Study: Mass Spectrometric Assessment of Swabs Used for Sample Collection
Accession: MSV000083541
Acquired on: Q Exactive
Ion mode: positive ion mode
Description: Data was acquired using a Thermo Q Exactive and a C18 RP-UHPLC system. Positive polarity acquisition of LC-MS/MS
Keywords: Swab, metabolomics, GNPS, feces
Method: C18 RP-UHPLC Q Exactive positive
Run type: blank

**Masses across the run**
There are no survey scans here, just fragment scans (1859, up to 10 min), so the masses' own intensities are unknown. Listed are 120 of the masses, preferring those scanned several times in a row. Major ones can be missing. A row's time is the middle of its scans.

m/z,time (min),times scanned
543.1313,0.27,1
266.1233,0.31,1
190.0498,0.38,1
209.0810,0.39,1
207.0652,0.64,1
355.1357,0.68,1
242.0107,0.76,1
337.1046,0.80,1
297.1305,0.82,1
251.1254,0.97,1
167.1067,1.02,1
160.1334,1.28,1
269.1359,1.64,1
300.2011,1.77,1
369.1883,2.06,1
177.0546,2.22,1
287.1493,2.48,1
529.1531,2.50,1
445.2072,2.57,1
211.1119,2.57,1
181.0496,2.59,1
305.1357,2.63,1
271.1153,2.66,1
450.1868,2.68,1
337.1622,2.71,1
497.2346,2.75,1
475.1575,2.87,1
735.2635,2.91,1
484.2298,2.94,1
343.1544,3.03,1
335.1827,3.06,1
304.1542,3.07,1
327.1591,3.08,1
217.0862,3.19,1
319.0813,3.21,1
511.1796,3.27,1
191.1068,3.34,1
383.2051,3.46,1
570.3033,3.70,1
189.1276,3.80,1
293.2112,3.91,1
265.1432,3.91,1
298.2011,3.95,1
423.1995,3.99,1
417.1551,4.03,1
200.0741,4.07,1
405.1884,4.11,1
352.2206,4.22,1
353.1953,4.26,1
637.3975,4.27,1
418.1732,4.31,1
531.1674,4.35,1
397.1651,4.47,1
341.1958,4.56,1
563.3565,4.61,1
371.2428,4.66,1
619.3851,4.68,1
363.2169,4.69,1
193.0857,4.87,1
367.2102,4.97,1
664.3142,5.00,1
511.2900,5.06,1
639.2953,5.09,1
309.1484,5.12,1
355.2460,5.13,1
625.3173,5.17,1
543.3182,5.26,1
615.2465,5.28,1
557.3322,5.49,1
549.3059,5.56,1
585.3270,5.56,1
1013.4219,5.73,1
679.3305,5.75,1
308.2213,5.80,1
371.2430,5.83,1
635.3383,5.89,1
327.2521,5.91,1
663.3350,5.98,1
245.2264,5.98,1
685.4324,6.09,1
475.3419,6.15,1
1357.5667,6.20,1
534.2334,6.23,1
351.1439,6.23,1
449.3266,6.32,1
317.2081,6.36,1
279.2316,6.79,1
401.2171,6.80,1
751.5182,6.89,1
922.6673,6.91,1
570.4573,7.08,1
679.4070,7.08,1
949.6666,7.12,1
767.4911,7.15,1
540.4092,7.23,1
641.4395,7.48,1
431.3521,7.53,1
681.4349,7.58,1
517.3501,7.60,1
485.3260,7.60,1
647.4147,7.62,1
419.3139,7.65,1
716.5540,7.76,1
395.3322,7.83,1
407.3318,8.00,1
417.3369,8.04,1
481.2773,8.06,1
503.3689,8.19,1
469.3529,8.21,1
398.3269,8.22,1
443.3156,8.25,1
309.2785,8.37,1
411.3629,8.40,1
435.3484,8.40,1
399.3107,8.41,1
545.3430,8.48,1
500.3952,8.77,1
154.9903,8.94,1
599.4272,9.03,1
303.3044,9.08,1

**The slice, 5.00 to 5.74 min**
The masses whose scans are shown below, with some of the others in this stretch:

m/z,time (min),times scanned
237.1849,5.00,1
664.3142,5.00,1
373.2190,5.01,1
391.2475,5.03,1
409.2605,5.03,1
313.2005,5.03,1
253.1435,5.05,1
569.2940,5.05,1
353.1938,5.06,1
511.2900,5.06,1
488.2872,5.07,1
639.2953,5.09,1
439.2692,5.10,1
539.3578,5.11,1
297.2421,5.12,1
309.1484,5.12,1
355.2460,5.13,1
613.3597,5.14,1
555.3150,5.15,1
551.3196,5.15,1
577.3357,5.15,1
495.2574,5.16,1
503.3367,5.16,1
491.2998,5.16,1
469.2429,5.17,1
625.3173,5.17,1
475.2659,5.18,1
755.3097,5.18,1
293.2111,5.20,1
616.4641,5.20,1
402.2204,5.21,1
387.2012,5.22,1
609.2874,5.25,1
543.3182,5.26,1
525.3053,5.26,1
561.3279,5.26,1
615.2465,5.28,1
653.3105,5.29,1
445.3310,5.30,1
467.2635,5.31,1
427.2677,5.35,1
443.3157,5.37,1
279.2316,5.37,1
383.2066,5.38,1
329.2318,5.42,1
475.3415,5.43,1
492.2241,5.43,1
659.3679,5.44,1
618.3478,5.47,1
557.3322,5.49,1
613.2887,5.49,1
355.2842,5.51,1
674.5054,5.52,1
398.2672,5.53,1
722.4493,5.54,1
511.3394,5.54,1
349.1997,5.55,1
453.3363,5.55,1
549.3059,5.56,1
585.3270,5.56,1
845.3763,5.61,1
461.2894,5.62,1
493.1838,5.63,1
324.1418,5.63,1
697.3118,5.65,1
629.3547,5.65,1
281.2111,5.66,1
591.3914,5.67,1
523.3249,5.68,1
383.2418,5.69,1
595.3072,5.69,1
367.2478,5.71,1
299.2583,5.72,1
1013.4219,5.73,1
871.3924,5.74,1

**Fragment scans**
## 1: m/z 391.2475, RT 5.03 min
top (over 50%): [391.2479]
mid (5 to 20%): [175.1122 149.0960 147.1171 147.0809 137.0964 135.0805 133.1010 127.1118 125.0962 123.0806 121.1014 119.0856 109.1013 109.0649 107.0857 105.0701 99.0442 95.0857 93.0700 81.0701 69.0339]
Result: Composition C23H35O5+; not identified further. Estimated probability 0.98.
Fragment ions:
  m/z 391.2479 C23H35O5+ (precursor)
  m/z 175.1122 C12H15O+
  m/z 149.0960 C10H13O+
  m/z 147.1171 C11H15+
  m/z 147.0809 C10H11O+
  m/z 137.0964 C9H13O+
  m/z 135.0805 C9H11O+
  m/z 127.1118 C8H15O+
  m/z 123.0806 C8H11O+
  m/z 119.0856 C9H11+
  m/z 109.1013 C8H13+
  m/z 109.0649 C7H9O+
  m/z 107.0857 C8H11+
  m/z 105.0701 C8H9+
  m/z 99.0442 C5H7O2+
  m/z 95.0857 C7H11+
  m/z 93.0700 C7H9+
  m/z 81.0701 C6H9+
  m/z 69.0339 C4H5O+

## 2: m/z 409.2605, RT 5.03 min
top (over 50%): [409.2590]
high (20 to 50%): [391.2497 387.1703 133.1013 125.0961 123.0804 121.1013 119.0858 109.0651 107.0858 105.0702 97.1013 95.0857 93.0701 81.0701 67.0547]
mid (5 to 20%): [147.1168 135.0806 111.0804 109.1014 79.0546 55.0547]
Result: Best ion formula, uncertain: C23H37O6+. This ion alone may not settle the call. Estimated probability 0.79.
Fragment ions:
  m/z 409.2590 C23H37O6+ (precursor)
  m/z 391.2497 C23H35O5+
  m/z 147.1168 C11H15+
  m/z 135.0806 C9H11O+
  m/z 123.0804 C8H11O+
  m/z 119.0858 C9H11+
  m/z 111.0804 C7H11O+
  m/z 109.1014 C8H13+
  m/z 109.0651 C7H9O+
  m/z 107.0858 C8H11+
  m/z 105.0702 C8H9+
  m/z 97.1013 C7H13+
  m/z 95.0857 C7H11+
  m/z 93.0701 C7H9+
  m/z 81.0701 C6H9+
  m/z 79.0546 C6H7+
  m/z 67.0547 C5H7+
  m/z 55.0547 C4H7+

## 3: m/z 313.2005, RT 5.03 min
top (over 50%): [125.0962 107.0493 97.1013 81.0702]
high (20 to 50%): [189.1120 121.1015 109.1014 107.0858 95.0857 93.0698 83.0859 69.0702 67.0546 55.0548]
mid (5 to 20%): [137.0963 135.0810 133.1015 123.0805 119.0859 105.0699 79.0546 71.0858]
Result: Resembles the [M+H]+ spectrum of Sterebin A (CC(=O)C=CC1C(C)(O)C(O)C(O)C2C(C)(C)CCCC21C, m/z 311.2217); the precursor differs by +O -CH2. So [M+H]+ of C17H28O5. Treat the relationship as a lead only.
Fragment ions:
  m/z 137.0963 C9H13O+
  m/z 135.0810 C9H11O+
  m/z 123.0805 C8H11O+
  m/z 119.0859 C9H11+
  m/z 109.1014 C8H13+
  m/z 107.0858 C8H11+
  m/z 107.0493 C7H7O+
  m/z 105.0699 C8H9+
  m/z 97.1013 C7H13+
  m/z 95.0857 C7H11+
  m/z 93.0698 C7H9+
  m/z 83.0859 C6H11+
  m/z 81.0702 C6H9+
  m/z 79.0546 C6H7+
  m/z 71.0858 C5H11+
  m/z 69.0702 C5H9+
  m/z 67.0546 C5H7+
  m/z 55.0548 C4H7+

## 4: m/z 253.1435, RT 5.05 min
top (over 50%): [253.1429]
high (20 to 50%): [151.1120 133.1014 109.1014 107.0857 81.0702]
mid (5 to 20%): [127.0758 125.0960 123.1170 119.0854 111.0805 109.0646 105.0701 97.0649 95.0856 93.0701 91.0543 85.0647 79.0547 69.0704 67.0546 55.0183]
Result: Composition C14H21O4+; not identified further. Estimated probability 0.98.
Fragment ions:
  m/z 253.1429 C14H21O4+ (precursor)
  m/z 151.1120 C10H15O+
  m/z 127.0758 C7H11O2+
  m/z 123.1170 C9H15+
  m/z 119.0854 C9H11+
  m/z 111.0805 C7H11O+
  m/z 109.1014 C8H13+
  m/z 109.0646 C7H9O+
  m/z 107.0857 C8H11+
  m/z 105.0701 C8H9+
  m/z 97.0649 C6H9O+
  m/z 95.0856 C7H11+
  m/z 93.0701 C7H9+
  m/z 91.0543 C7H7+
  m/z 85.0647 C5H9O+
  m/z 81.0702 C6H9+
  m/z 79.0547 C6H7+
  m/z 69.0704 C5H9+
  m/z 67.0546 C5H7+
  m/z 55.0183 C3H3O+

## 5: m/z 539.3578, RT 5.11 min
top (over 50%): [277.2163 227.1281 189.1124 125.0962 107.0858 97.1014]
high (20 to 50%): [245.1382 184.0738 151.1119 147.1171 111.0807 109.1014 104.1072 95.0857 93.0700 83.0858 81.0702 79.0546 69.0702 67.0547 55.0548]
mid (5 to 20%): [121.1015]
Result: Level 4: C30H51O8+.
Fragment ions:
  m/z 277.2163 C18H29O2+
  m/z 245.1382 C12H21O5+
  m/z 227.1281 C12H19O4+
  m/z 189.1124 C9H17O4+
  m/z 151.1119 C10H15O+
  m/z 147.1171 C11H15+
  m/z 111.0807 C7H11O+
  m/z 109.1014 C8H13+
  m/z 107.0858 C8H11+
  m/z 97.1014 C7H13+
  m/z 95.0857 C7H11+
  m/z 93.0700 C7H9+
  m/z 83.0858 C6H11+
  m/z 81.0702 C6H9+
  m/z 79.0546 C6H7+
  m/z 69.0702 C5H9+
  m/z 67.0547 C5H7+
  m/z 55.0548 C4H7+

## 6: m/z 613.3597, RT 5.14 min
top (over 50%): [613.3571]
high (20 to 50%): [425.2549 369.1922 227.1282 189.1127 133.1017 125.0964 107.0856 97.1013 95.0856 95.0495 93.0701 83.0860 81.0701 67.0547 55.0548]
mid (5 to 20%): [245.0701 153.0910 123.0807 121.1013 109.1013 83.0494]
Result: By mass alone: 123.0807 C8H11O+, 109.1013 C8H13+, 107.0856 C8H11+, 97.1013 C7H13+, 95.0856 C7H11+, 95.0495 C6H7O+, 93.0701 C7H9+, 83.0860 C6H11+, 83.0494 C5H7O+, 81.0701 C6H9+, 67.0547 C5H7+, 55.0548 C4H7+. Tentative formulas, best first: C32H53O11+ 0.39. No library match.

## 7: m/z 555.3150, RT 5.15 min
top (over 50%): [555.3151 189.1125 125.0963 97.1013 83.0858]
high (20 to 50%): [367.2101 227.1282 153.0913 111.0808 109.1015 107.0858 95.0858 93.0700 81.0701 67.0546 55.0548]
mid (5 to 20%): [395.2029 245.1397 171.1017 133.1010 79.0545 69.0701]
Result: Best ion formula, uncertain: C27H48NaO10+.
Fragment ions:
  m/z 555.3151 C27H48NaO10+ (precursor)
  m/z 395.2029 C19H32NaO7+
  m/z 367.2101 C18H32NaO6+
  m/z 245.1397 C12H21O5+
  m/z 227.1282 C12H19O4+
  m/z 189.1125 C9H17O4+
  m/z 171.1017 C9H15O3+
  m/z 153.0913 C9H13O2+
  m/z 111.0808 C7H11O+
  m/z 109.1015 C8H13+
  m/z 107.0858 C8H11+
  m/z 97.1013 C7H13+
  m/z 95.0858 C7H11+
  m/z 93.0700 C7H9+
  m/z 83.0858 C6H11+
  m/z 81.0701 C6H9+
  m/z 79.0545 C6H7+
  m/z 69.0701 C5H9+
  m/z 67.0546 C5H7+
  m/z 55.0548 C4H7+

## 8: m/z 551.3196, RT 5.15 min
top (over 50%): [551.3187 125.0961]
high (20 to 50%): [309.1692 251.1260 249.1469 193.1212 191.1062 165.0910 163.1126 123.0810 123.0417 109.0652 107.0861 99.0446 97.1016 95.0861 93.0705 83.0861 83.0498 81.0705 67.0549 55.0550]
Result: By mass alone: 163.1126 C11H15O+, 123.0810 C8H11O+, 109.0652 C7H9O+, 107.0861 C8H11+, 99.0446 C5H7O2+, 97.1016 C7H13+, 95.0861 C7H11+, 93.0705 C7H9+, 83.0861 C6H11+, 83.0498 C5H7O+, 81.0705 C6H9+, 67.0549 C5H7+, 55.0550 C4H7+. Formula: undetermined. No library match.

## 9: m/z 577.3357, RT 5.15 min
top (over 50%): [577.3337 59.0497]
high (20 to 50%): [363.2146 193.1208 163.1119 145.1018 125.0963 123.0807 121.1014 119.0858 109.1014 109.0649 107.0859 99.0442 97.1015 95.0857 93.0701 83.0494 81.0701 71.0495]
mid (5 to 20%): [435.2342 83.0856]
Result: Likely formula C30H50O9 ([M+Na]+, ion C30H50NaO9+). This scan alone may not settle the call. Estimated probability 0.74.
Fragment ions:
  m/z 577.3337 C30H50NaO9+ (precursor)
  m/z 435.2342 C22H36NaO7+
  m/z 363.2146 C19H32NaO5+
  m/z 193.1208 C10H18NaO2+
  m/z 163.1119 C11H15O+
  m/z 145.1018 C11H13+
  m/z 123.0807 C8H11O+
  m/z 119.0858 C9H11+
  m/z 109.1014 C8H13+
  m/z 109.0649 C7H9O+
  m/z 107.0859 C8H11+
  m/z 99.0442 C5H7O2+
  m/z 97.1015 C7H13+
  m/z 95.0857 C7H11+
  m/z 93.0701 C7H9+
  m/z 83.0856 C6H11+
  m/z 83.0494 C5H7O+
  m/z 81.0701 C6H9+
  m/z 71.0495 C4H7O+
  m/z 59.0497 C3H7O+

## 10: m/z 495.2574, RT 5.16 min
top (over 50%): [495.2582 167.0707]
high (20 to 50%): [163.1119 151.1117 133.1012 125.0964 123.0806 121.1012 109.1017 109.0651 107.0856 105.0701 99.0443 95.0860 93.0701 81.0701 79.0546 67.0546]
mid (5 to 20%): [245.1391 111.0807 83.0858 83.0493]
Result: By mass alone: 163.1119 C11H15O+, 123.0806 C8H11O+, 111.0807 C7H11O+, 109.1017 C8H13+, 109.0651 C7H9O+, 107.0856 C8H11+, 105.0701 C8H9+, 99.0443 C5H7O2+, 95.0860 C7H11+, 93.0701 C7H9+, 83.0858 C6H11+, 83.0493 C5H7O+, 81.0701 C6H9+, 79.0546 C6H7+, 67.0546 C5H7+. Tentative formulas, best first: C26H39O9+ 0.40. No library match.

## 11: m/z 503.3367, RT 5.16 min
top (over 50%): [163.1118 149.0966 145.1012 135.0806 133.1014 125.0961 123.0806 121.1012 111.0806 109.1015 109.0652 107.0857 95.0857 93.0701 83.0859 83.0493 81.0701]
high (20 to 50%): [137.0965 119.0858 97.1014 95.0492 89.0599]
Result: Composition C30H47O6+; not identified further. Estimated probability 0.99.
Fragment ions:
  m/z 163.1118 C11H15O+
  m/z 149.0966 C10H13O+
  m/z 145.1012 C11H13+
  m/z 137.0965 C9H13O+
  m/z 135.0806 C9H11O+
  m/z 123.0806 C8H11O+
  m/z 119.0858 C9H11+
  m/z 111.0806 C7H11O+
  m/z 109.1015 C8H13+
  m/z 109.0652 C7H9O+
  m/z 107.0857 C8H11+
  m/z 97.1014 C7H13+
  m/z 95.0857 C7H11+
  m/z 95.0492 C6H7O+
  m/z 93.0701 C7H9+
  m/z 83.0859 C6H11+
  m/z 83.0493 C5H7O+
  m/z 81.0701 C6H9+

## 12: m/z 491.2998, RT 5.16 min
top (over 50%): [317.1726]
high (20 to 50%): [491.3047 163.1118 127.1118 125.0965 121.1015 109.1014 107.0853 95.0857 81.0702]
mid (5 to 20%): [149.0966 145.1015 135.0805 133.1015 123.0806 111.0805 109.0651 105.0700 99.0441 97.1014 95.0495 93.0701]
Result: By mass alone: 149.0966 C10H13O+, 145.1015 C11H13+, 135.0805 C9H11O+, 127.1118 C8H15O+, 123.0806 C8H11O+, 111.0805 C7H11O+, 109.1014 C8H13+, 109.0651 C7H9O+, 107.0853 C8H11+, 105.0700 C8H9+, 99.0441 C5H7O2+, 97.1014 C7H13+, 95.0857 C7H11+, 95.0495 C6H7O+, 93.0701 C7H9+, 81.0702 C6H9+. Formula: undetermined. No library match.

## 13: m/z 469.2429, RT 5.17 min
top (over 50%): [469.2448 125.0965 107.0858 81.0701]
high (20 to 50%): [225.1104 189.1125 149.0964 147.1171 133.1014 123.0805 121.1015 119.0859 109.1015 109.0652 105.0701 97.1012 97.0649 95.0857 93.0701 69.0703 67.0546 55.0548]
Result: Tentative formulas, best first: C24H37O9+ 0.85. Assuming C24H37O9+: assigned ions: 189.1125 C9H17O4+, 149.0964 C10H13O+, 147.1171 C11H15+, 123.0805 C8H11O+, 119.0859 C9H11+, 109.1015 C8H13+, 109.0652 C7H9O+, 107.0858 C8H11+, 105.0701 C8H9+, 97.1012 C7H13+, 97.0649 C6H9O+, 95.0857 C7H11+, 93.0701 C7H9+, 81.0701 C6H9+, 69.0703 C5H9+, 67.0546 C5H7+, 55.0548 C4H7+. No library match.

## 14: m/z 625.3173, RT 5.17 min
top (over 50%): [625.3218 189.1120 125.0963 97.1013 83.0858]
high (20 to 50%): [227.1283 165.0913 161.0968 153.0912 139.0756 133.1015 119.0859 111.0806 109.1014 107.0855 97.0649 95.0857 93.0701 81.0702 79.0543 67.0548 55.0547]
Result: By mass alone: 119.0859 C9H11+, 111.0806 C7H11O+, 109.1014 C8H13+, 107.0855 C8H11+, 97.1013 C7H13+, 97.0649 C6H9O+, 95.0857 C7H11+, 93.0701 C7H9+, 83.0858 C6H11+, 81.0702 C6H9+, 79.0543 C6H7+, 67.0548 C5H7+, 55.0547 C4H7+. Tentative formulas, best first: C39H45O7+ 0.22. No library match.

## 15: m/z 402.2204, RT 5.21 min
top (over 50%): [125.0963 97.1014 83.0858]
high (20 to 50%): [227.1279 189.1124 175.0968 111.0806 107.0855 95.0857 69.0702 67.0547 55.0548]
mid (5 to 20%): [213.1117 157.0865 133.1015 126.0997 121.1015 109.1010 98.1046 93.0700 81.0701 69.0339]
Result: By mass alone: 157.0865 C8H13O3+, 111.0806 C7H11O+, 109.1010 C8H13+, 107.0855 C8H11+, 97.1014 C7H13+, 95.0857 C7H11+, 93.0700 C7H9+, 83.0858 C6H11+, 81.0701 C6H9+, 69.0702 C5H9+, 69.0339 C4H5O+, 67.0547 C5H7+, 55.0548 C4H7+. Formula: undetermined. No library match.

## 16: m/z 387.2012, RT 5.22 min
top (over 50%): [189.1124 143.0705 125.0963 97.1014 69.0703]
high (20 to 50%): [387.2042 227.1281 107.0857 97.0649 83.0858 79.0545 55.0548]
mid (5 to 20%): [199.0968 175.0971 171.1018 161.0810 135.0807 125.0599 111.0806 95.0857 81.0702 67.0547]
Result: Composition C19H31O8+; not identified further. Estimated probability 0.96.
Fragment ions:
  m/z 387.2042 C19H31O8+ (precursor)
  m/z 227.1281 C12H19O4+
  m/z 199.0968 C10H15O4+
  m/z 189.1124 C9H17O4+
  m/z 175.0971 C8H15O4+
  m/z 171.1018 C9H15O3+
  m/z 161.0810 C7H13O4+
  m/z 143.0705 C7H11O3+
  m/z 135.0807 C9H11O+
  m/z 125.0599 C7H9O2+
  m/z 111.0806 C7H11O+
  m/z 107.0857 C8H11+
  m/z 97.1014 C7H13+
  m/z 97.0649 C6H9O+
  m/z 95.0857 C7H11+
  m/z 83.0858 C6H11+
  m/z 81.0702 C6H9+
  m/z 79.0545 C6H7+
  m/z 69.0703 C5H9+
  m/z 67.0547 C5H7+
  m/z 55.0548 C4H7+

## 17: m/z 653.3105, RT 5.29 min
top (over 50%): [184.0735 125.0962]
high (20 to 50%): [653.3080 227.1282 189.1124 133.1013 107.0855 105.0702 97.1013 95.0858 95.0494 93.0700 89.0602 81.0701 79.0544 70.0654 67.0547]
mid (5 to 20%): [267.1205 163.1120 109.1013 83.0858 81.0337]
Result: By mass alone: 163.1120 C11H15O+, 109.1013 C8H13+, 107.0855 C8H11+, 105.0702 C8H9+, 97.1013 C7H13+, 95.0858 C7H11+, 95.0494 C6H7O+, 93.0700 C7H9+, 89.0602 C4H9O2+, 83.0858 C6H11+, 81.0701 C6H9+, 81.0337 C5H5O+, 79.0544 C6H7+, 70.0654 C4H8N+, 67.0547 C5H7+. Commonly read as 89.0602 (polyethylene glycol unit), 70.0654 (proline immonium), though other structures fit. Formula: undetermined. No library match.

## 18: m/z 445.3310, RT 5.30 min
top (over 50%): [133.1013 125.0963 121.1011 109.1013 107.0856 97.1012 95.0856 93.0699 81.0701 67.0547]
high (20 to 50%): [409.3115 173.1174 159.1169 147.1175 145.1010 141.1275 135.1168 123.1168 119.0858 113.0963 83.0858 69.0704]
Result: Composition C28H45O4+; not identified further. Estimated probability 0.99.
Fragment ions:
  m/z 409.3115 C28H41O2+
  m/z 173.1174 C9H17O3+
  m/z 159.1169 C12H15+
  m/z 147.1175 C11H15+
  m/z 145.1010 C11H13+
  m/z 141.1275 C9H17O+
  m/z 135.1168 C10H15+
  m/z 123.1168 C9H15+
  m/z 119.0858 C9H11+
  m/z 113.0963 C7H13O+
  m/z 109.1013 C8H13+
  m/z 107.0856 C8H11+
  m/z 97.1012 C7H13+
  m/z 95.0856 C7H11+
  m/z 93.0699 C7H9+
  m/z 83.0858 C6H11+
  m/z 81.0701 C6H9+
  m/z 69.0704 C5H9+
  m/z 67.0547 C5H7+

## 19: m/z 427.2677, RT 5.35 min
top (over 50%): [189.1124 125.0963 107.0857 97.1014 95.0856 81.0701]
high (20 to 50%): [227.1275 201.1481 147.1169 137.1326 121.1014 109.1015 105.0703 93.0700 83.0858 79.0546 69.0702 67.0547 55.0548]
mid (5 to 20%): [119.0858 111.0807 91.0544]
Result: Likely formula C23H38O7 ([M+H]+, ion C23H39O7+). Estimated probability 0.72.
Fragment ions:
  m/z 227.1275 C12H19O4+
  m/z 201.1481 C11H21O3+
  m/z 189.1124 C9H17O4+
  m/z 147.1169 C11H15+
  m/z 137.1326 C10H17+
  m/z 119.0858 C9H11+
  m/z 111.0807 C7H11O+
  m/z 109.1015 C8H13+
  m/z 107.0857 C8H11+
  m/z 105.0703 C8H9+
  m/z 97.1014 C7H13+
  m/z 95.0856 C7H11+
  m/z 93.0700 C7H9+
  m/z 91.0544 C7H7+
  m/z 83.0858 C6H11+
  m/z 81.0701 C6H9+
  m/z 79.0546 C6H7+
  m/z 69.0702 C5H9+
  m/z 67.0547 C5H7+
  m/z 55.0548 C4H7+

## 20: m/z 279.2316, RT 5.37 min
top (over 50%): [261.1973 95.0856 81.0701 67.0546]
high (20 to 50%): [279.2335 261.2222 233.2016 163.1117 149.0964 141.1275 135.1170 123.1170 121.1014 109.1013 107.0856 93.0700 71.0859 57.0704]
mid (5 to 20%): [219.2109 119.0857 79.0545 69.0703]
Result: Composition C18H31O2+; not identified further. Estimated probability 1.00. Likely class: Fatty Acyls.
Fragment ions:
  m/z 279.2335 C18H31O2+ (precursor)
  m/z 261.2222 C18H29O+
  m/z 219.2109 C16H27+
  m/z 163.1117 C11H15O+
  m/z 149.0964 C10H13O+
  m/z 141.1275 C9H17O+
  m/z 135.1170 C10H15+
  m/z 123.1170 C9H15+
  m/z 119.0857 C9H11+
  m/z 109.1013 C8H13+
  m/z 107.0856 C8H11+
  m/z 95.0856 C7H11+
  m/z 93.0700 C7H9+
  m/z 81.0701 C6H9+
  m/z 79.0545 C6H7+
  m/z 71.0859 C5H11+
  m/z 69.0703 C5H9+
  m/z 67.0546 C5H7+
  m/z 57.0704 C4H9+

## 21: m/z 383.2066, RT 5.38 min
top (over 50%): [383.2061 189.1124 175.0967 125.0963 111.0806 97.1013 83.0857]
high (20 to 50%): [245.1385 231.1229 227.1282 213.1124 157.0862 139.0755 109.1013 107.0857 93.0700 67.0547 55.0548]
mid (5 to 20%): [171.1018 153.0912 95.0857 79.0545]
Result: Level 4: C20H31O7+.
Fragment ions:
  m/z 383.2061 C20H31O7+ (precursor)
  m/z 245.1385 C12H21O5+
  m/z 231.1229 C11H19O5+
  m/z 227.1282 C12H19O4+
  m/z 213.1124 C11H17O4+
  m/z 189.1124 C9H17O4+
  m/z 175.0967 C8H15O4+
  m/z 171.1018 C9H15O3+
  m/z 157.0862 C8H13O3+
  m/z 153.0912 C9H13O2+
  m/z 139.0755 C8H11O2+
  m/z 111.0806 C7H11O+
  m/z 109.1013 C8H13+
  m/z 107.0857 C8H11+
  m/z 97.1013 C7H13+
  m/z 95.0857 C7H11+
  m/z 93.0700 C7H9+
  m/z 83.0857 C6H11+
  m/z 79.0545 C6H7+
  m/z 67.0547 C5H7+
  m/z 55.0548 C4H7+

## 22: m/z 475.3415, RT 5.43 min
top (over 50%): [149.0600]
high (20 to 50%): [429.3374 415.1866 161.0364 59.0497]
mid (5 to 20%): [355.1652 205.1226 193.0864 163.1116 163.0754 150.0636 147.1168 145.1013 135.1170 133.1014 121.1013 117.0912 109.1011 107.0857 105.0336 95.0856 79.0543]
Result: Best ion formula, uncertain: C29H47O5+. Estimated probability 0.76.
Fragment ions:
  m/z 429.3374 C28H45O3+
  m/z 205.1226 C13H17O2+
  m/z 193.0864 C11H13O3+
  m/z 163.1116 C11H15O+
  m/z 163.0754 C10H11O2+
  m/z 149.0600 C9H9O2+
  m/z 147.1168 C11H15+
  m/z 145.1013 C11H13+
  m/z 135.1170 C10H15+
  m/z 117.0912 C6H13O2+
  m/z 109.1011 C8H13+
  m/z 107.0857 C8H11+
  m/z 105.0336 C7H5O+
  m/z 95.0856 C7H11+
  m/z 79.0543 C6H7+
  m/z 59.0497 C3H7O+

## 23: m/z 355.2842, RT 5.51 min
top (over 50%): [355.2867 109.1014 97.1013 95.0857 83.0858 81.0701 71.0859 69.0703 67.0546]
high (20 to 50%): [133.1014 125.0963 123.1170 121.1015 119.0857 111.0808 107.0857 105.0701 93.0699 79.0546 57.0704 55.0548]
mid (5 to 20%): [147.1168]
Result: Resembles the [M+H]+ spectrum of FA 18:2;O (m/z 297.2424); the precursor differs by +C3H6O. So [M+H]+ of C21H38O4. The link is tentative.
Fragment ions:
  m/z 355.2867 C21H39O4+ (precursor)
  m/z 147.1168 C11H15+
  m/z 123.1170 C9H15+
  m/z 119.0857 C9H11+
  m/z 111.0808 C7H11O+
  m/z 109.1014 C8H13+
  m/z 107.0857 C8H11+
  m/z 105.0701 C8H9+
  m/z 97.1013 C7H13+
  m/z 95.0857 C7H11+
  m/z 93.0699 C7H9+
  m/z 83.0858 C6H11+
  m/z 81.0701 C6H9+
  m/z 79.0546 C6H7+
  m/z 71.0859 C5H11+
  m/z 69.0703 C5H9+
  m/z 67.0546 C5H7+
  m/z 57.0704 C4H9+
  m/z 55.0548 C4H7+

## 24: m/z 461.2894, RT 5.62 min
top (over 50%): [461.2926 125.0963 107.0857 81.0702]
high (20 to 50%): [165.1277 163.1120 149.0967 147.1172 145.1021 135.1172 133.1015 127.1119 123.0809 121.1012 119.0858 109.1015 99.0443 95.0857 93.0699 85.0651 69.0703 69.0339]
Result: Composition C27H41O6+; not identified further. Estimated probability 0.93.
Fragment ions:
  m/z 461.2926 C27H41O6+ (precursor)
  m/z 165.1277 C11H17O+
  m/z 163.1120 C11H15O+
  m/z 149.0967 C10H13O+
  m/z 147.1172 C11H15+
  m/z 145.1021 C11H13+
  m/z 135.1172 C10H15+
  m/z 127.1119 C8H15O+
  m/z 123.0809 C8H11O+
  m/z 119.0858 C9H11+
  m/z 109.1015 C8H13+
  m/z 107.0857 C8H11+
  m/z 99.0443 C5H7O2+
  m/z 95.0857 C7H11+
  m/z 93.0699 C7H9+
  m/z 85.0651 C5H9O+
  m/z 81.0702 C6H9+
  m/z 69.0703 C5H9+
  m/z 69.0339 C4H5O+

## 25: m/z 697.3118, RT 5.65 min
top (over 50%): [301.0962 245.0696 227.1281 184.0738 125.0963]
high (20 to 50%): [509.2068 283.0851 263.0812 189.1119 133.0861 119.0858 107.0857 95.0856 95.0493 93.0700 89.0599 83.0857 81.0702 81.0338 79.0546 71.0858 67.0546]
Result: By mass alone: 119.0858 C9H11+, 107.0857 C8H11+, 95.0856 C7H11+, 95.0493 C6H7O+, 93.0700 C7H9+, 89.0599 C4H9O2+, 83.0857 C6H11+, 81.0702 C6H9+, 81.0338 C5H5O+, 79.0546 C6H7+, 71.0858 C5H11+, 67.0546 C5H7+. Commonly read as 89.0599 (polyethylene glycol unit), though other structures fit. Tentative formulas, best first: C40H45N2O9+ 0.12. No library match.

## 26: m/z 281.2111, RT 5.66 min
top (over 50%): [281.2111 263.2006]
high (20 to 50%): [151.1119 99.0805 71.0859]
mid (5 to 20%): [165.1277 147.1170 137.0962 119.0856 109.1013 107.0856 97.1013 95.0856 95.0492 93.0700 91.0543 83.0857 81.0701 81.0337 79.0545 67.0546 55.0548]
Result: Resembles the [M+H]+ spectrum of FA 18:2;O (m/z 297.2424); the precursor differs by -CH4. Likely C17H28O3, observed as [M+H]+. Treat the relationship as a lead only.
Fragment ions:
  m/z 281.2111 C17H29O3+ (precursor)
  m/z 263.2006 C17H27O2+
  m/z 165.1277 C11H17O+
  m/z 151.1119 C10H15O+
  m/z 147.1170 C11H15+
  m/z 137.0962 C9H13O+
  m/z 119.0856 C9H11+
  m/z 109.1013 C8H13+
  m/z 107.0856 C8H11+
  m/z 99.0805 C6H11O+
  m/z 97.1013 C7H13+
  m/z 95.0856 C7H11+
  m/z 95.0492 C6H7O+
  m/z 93.0700 C7H9+
  m/z 91.0543 C7H7+
  m/z 83.0857 C6H11+
  m/z 81.0701 C6H9+
  m/z 81.0337 C5H5O+
  m/z 79.0545 C6H7+
  m/z 71.0859 C5H11+
  m/z 67.0546 C5H7+
  m/z 55.0548 C4H7+

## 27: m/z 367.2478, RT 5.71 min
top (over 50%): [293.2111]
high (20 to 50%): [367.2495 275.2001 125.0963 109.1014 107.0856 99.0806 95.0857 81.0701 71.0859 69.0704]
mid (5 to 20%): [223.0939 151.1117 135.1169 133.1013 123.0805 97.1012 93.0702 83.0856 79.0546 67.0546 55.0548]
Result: Composition C21H35O5+; not identified further. Estimated probability 0.96.
Fragment ions:
  m/z 367.2495 C21H35O5+ (precursor)
  m/z 293.2111 C18H29O3+
  m/z 275.2001 C18H27O2+
  m/z 151.1117 C10H15O+
  m/z 135.1169 C10H15+
  m/z 123.0805 C8H11O+
  m/z 109.1014 C8H13+
  m/z 107.0856 C8H11+
  m/z 99.0806 C6H11O+
  m/z 97.1012 C7H13+
  m/z 95.0857 C7H11+
  m/z 93.0702 C7H9+
  m/z 83.0856 C6H11+
  m/z 81.0701 C6H9+
  m/z 79.0546 C6H7+
  m/z 71.0859 C5H11+
  m/z 69.0704 C5H9+
  m/z 67.0546 C5H7+
  m/z 55.0548 C4H7+

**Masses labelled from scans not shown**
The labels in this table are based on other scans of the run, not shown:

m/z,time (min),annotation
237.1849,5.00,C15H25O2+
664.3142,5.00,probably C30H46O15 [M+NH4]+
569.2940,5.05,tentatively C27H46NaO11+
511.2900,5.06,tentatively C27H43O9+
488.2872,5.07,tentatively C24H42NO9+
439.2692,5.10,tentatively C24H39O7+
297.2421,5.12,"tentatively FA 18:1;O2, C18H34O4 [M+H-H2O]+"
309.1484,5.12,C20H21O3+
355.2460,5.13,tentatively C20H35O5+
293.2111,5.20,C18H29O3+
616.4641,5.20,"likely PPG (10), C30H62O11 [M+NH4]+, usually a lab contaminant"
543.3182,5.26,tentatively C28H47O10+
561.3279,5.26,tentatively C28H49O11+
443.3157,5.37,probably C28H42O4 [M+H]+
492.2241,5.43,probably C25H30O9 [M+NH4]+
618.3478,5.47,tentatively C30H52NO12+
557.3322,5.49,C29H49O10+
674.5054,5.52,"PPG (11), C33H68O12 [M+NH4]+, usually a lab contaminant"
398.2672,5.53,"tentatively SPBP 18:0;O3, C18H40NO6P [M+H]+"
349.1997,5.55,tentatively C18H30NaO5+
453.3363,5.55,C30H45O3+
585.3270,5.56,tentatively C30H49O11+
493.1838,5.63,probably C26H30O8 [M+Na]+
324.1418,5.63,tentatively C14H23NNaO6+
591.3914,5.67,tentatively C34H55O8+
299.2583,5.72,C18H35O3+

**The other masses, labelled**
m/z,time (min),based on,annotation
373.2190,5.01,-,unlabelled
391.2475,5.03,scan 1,C23H35O5+
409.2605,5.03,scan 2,tentatively C23H37O6+
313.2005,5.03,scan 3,probably C17H28O5 [M+H]+
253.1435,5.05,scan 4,C14H21O4+
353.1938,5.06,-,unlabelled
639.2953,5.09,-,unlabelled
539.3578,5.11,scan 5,C30H51O8+
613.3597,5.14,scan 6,unlabelled
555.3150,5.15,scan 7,tentatively C27H48NaO10+
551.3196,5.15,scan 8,unlabelled
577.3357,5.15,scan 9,probably C30H50O9 [M+Na]+
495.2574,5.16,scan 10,unlabelled
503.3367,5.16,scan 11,C30H47O6+
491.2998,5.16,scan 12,unlabelled
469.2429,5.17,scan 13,unlabelled
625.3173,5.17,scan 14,unlabelled
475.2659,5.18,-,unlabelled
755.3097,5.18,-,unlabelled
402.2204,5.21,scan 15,unlabelled
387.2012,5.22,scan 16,C19H31O8+
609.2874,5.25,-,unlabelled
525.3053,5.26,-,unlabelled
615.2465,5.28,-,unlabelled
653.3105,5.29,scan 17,unlabelled
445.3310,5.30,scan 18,C28H45O4+
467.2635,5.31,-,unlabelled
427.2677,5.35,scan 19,probably C23H38O7 [M+H]+
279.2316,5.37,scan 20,C18H31O2+
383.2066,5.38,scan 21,C20H31O7+
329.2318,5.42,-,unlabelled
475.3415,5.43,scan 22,tentatively C29H47O5+
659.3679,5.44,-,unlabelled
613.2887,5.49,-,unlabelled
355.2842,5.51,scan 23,probably C21H38O4 [M+H]+
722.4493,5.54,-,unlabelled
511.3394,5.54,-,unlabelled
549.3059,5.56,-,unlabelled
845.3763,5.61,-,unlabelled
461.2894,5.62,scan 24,C27H41O6+
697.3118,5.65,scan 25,unlabelled
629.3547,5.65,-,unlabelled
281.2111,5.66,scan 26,probably C17H28O3 [M+H]+
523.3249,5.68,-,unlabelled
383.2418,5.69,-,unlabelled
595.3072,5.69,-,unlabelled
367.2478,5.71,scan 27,C21H35O5+
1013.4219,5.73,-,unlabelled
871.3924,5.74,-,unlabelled